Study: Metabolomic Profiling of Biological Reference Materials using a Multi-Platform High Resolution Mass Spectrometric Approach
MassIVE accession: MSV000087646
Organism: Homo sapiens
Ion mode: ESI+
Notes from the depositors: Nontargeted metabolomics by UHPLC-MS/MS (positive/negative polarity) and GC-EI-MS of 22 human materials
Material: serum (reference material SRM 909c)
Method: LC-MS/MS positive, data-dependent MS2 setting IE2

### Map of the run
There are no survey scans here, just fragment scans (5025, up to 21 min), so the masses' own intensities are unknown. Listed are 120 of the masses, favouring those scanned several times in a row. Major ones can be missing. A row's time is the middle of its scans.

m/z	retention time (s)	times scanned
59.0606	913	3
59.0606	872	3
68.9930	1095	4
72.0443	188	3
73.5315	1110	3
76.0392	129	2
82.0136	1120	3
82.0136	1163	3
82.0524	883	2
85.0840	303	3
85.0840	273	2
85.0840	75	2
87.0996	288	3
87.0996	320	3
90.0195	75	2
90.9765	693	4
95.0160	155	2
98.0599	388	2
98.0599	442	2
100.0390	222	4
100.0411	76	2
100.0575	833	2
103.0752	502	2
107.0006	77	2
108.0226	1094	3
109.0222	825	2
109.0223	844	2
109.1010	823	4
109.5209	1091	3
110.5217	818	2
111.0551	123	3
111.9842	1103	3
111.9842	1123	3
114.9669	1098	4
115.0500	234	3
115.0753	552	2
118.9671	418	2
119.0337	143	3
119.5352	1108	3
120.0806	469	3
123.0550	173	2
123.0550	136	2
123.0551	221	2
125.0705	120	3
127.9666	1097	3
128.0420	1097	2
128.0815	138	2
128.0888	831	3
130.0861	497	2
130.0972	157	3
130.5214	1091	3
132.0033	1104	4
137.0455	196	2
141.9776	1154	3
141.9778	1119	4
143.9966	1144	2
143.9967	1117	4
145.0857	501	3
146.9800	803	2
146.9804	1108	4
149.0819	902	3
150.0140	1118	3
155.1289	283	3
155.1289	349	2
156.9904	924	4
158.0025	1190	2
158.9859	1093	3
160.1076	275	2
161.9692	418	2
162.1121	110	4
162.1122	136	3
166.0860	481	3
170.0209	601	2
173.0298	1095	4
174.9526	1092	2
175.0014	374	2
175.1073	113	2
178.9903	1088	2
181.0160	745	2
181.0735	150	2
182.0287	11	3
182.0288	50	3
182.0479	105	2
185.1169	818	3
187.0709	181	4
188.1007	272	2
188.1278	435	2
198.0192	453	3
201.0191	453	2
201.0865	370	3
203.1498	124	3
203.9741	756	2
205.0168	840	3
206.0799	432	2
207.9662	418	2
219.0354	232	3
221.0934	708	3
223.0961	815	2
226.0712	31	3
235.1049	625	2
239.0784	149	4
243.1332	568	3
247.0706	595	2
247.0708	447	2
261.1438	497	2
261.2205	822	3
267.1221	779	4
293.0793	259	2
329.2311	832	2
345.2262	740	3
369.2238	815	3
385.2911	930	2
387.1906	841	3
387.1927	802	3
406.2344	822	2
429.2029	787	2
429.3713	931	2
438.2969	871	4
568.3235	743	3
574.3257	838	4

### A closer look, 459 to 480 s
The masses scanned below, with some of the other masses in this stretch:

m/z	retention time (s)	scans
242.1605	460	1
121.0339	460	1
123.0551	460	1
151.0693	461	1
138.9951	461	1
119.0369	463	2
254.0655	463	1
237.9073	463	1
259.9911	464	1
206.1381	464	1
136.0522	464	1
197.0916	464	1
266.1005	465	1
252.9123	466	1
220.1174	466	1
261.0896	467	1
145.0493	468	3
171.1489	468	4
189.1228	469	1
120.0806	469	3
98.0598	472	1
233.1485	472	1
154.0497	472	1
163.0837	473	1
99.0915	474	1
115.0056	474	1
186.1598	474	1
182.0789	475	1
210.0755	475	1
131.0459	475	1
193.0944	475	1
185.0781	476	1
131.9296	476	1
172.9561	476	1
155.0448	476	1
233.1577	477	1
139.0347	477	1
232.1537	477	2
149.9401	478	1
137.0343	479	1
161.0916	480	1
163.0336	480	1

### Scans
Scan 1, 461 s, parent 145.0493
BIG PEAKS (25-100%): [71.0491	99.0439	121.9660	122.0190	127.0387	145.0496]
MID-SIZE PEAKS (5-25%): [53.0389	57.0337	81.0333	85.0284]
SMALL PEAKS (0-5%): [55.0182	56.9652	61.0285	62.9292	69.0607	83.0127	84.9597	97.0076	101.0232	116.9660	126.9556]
Composition C6H9O4+; not identified further.
Assigned peaks: m/z 53.0389 C4H5+ (C2H4O4 lost); m/z 57.0337 C3H5O+ (C3H4O3 lost); m/z 71.0491 C4H7O+ (C2H2O3 lost); m/z 81.0333 C5H5O+ (CH2O2 + H2O lost); m/z 85.0284 C4H5O2+ (C2H4O2 lost); m/z 99.0439 C5H7O2+ (CH2O2 lost); m/z 127.0387 C6H7O3+ (H2O lost); m/z 145.0496 C6H9O4+ (precursor)

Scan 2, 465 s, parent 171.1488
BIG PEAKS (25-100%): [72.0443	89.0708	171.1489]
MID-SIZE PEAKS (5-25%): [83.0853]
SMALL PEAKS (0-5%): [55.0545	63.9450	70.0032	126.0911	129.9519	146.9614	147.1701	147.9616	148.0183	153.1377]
Likely formula C9H18N2O ([M+H]+, ion C9H19N2O+).
Assigned peaks: m/z 72.0443 C3H6NO+ (C6H13N lost); m/z 83.0853 C6H11+ (C3H8N2O lost); m/z 89.0708 C3H9N2O+ (C6H10 lost); m/z 126.0911 C7H12NO+ (C2H7N lost); m/z 171.1489 C9H19N2O+ (precursor)
Chance of each structure for C9H18N2O [M+H]+: 3-Cyclohexyl-1,1-dimethylurea, CN(C)C(=O)NC1CCCCC1: 27%; something else: 73%

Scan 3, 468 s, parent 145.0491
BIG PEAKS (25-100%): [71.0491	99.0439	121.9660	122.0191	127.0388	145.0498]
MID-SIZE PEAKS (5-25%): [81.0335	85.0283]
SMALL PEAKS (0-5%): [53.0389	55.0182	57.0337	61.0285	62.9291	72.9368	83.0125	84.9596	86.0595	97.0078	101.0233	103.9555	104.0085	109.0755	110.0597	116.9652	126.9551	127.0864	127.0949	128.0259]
Composition C6H9O4+; not identified further.
Assigned peaks: m/z 53.0389 C4H5+ (C2H4O4 lost); m/z 71.0491 C4H7O+ (C2H2O3 lost); m/z 81.0335 C5H5O+ (CH2O2 + H2O lost); m/z 85.0283 C4H5O2+ (C2H4O2 lost); m/z 99.0439 C5H7O2+ (CH2O2 lost); m/z 127.0388 C6H7O3+ (H2O lost); m/z 145.0498 C6H9O4+ (precursor)

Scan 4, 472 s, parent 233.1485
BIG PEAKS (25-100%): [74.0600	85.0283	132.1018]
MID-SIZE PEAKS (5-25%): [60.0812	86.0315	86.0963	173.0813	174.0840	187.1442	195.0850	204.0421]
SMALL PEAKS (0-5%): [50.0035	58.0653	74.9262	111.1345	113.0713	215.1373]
Formula C10H20N2O4, ion [M+H]+. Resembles Threonylleucine (CC(C)CC(NC(=O)C(N)C(C)O)C(=O)O) but not peak for peak; possibly an isomer.
Assigned peaks: m/z 58.0653 C3H8N+; m/z 74.0600 C3H8NO+; m/z 85.0283 C4H5O2+; m/z 86.0963 C5H12N+; m/z 132.1018 C6H14NO2+; m/z 187.1442 C9H19N2O2+ (CH2O2 lost)

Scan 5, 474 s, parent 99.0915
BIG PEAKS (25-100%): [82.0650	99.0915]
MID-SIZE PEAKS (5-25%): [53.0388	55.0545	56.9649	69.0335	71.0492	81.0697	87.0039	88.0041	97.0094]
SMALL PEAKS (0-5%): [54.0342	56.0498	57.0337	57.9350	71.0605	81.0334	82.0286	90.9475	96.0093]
Composition C5H11N2+; not identified further. Possibly formed in the source.

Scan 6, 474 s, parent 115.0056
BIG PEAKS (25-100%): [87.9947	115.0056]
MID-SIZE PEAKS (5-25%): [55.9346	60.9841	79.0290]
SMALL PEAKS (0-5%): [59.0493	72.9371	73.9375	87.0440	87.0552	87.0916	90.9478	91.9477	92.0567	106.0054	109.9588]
Neutral losses: HCN to 87.9947. Tentative formulas, best first: C4H4ClN2+, score 0.89. Top candidate: [M+H]+ of C4H3ClN2. If C4H4ClN2+: assigned ions: 87.9947 C3H3ClN+, 79.0290 C4H3N2+, 60.9841 C2H2Cl+.

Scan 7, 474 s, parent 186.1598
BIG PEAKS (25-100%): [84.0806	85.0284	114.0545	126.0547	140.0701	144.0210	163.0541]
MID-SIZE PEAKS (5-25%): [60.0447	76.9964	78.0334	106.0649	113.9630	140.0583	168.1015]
Low-mass fragments fit 84.0806 C5H10N+, 60.0447 C2H6NO+. Possible markers: 84.0806 (lysine or pipecolate immonium).

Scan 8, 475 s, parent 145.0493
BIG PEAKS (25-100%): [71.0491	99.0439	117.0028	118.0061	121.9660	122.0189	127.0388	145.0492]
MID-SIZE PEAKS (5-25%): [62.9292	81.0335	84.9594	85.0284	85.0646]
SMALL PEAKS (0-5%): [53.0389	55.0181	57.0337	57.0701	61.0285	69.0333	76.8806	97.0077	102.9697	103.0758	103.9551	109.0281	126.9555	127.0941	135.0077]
Composition C6H9O4+; not identified further.

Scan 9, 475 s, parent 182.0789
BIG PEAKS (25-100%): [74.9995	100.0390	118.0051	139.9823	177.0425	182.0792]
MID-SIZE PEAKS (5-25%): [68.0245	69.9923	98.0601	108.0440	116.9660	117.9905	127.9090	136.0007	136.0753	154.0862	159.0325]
Low-mass fragments fit 100.0390 C4H6NO2+, 98.0601 C5H8NO+.

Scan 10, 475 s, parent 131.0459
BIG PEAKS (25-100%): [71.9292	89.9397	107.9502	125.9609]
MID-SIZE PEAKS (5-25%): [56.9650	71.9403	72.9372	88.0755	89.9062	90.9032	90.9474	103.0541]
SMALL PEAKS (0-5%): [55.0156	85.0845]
Reads as inorganic or metal-containing ion.

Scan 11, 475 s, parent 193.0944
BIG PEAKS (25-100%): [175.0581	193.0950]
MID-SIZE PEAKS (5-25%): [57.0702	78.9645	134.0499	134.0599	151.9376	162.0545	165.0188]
Composition C8H14N2NaO2+; not identified further. This ion alone may not settle the call.

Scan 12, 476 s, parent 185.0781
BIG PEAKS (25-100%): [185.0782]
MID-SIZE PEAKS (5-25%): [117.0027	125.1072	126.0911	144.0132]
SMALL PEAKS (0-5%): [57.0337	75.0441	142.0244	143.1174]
Low-mass fragments fit 75.0441 C3H7O2+, 57.0337 C3H5O+.

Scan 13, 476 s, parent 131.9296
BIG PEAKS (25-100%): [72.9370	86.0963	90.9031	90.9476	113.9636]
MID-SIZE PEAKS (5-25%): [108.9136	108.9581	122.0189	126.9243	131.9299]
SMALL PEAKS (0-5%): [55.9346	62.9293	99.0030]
Reads as inorganic or metal-containing ion.

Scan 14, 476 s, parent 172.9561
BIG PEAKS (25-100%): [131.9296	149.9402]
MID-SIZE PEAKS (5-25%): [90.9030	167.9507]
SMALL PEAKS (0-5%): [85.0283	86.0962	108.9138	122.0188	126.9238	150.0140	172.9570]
Reads as inorganic or metal-containing ion.

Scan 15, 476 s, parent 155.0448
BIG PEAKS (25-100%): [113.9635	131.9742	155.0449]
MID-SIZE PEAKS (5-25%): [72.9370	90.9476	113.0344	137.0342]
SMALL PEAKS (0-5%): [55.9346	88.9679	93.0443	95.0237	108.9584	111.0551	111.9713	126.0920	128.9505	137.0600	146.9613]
Ion formula probably C6H7N2O3+. This ion alone may not settle the call.

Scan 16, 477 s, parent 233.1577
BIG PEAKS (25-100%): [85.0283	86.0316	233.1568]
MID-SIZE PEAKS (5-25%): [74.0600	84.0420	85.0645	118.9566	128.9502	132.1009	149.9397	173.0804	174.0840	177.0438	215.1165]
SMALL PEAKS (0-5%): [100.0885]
Composition C11H22NO4+; not identified further. The selected precursor is its M+1 isotope peak.

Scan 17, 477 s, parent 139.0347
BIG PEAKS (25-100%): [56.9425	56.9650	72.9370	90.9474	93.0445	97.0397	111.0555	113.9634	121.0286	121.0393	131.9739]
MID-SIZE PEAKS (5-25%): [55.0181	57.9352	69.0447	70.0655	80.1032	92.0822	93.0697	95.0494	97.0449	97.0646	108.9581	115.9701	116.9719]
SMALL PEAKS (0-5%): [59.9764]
Low-mass fragments fit 69.0447 C3H5N2+.

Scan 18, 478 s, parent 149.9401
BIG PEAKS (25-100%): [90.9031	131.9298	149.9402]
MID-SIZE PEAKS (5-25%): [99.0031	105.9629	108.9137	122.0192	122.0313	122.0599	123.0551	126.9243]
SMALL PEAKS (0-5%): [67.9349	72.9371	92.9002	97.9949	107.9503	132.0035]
Reads as inorganic or metal-containing ion.

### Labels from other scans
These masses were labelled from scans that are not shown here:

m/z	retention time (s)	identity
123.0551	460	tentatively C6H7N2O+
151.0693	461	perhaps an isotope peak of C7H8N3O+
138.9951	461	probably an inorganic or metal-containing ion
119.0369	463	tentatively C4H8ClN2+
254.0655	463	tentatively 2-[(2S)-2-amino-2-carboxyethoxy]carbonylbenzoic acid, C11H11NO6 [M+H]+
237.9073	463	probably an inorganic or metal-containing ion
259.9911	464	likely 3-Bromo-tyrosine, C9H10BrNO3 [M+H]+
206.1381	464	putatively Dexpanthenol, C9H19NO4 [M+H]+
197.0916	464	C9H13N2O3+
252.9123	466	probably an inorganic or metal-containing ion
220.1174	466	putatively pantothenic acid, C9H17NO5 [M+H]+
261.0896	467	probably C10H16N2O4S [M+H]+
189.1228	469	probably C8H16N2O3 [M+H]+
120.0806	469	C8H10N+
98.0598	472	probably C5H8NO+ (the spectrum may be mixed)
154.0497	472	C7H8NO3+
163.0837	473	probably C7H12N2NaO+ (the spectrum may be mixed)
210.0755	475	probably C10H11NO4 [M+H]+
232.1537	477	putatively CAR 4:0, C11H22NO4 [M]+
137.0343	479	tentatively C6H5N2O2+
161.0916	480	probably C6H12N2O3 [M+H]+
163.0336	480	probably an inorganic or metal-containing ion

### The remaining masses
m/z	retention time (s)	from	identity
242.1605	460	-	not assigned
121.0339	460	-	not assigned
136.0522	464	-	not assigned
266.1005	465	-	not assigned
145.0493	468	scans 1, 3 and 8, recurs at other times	C6H9O4+ (perhaps background, or a peak's tail)
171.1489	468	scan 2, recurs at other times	probably C9H18N2O [M+H]+ (perhaps background, or a peak's tail)
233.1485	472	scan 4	tentatively Threonylleucine or an isomer, C10H20N2O4 [M+H]+
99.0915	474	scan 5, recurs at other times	probably C5H11N2+ (perhaps background, or a peak's tail)
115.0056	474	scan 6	not assigned
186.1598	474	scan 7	not assigned
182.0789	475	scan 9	not assigned
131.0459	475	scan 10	probably an inorganic or metal-containing ion
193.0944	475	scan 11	probably C8H14N2NaO2+
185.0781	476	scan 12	not assigned
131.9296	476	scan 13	probably an inorganic or metal-containing ion
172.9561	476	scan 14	probably an inorganic or metal-containing ion
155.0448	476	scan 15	tentatively C6H7N2O3+
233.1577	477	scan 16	perhaps an isotope peak of C11H22NO4+
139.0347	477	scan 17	not assigned
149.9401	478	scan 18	probably an inorganic or metal-containing ion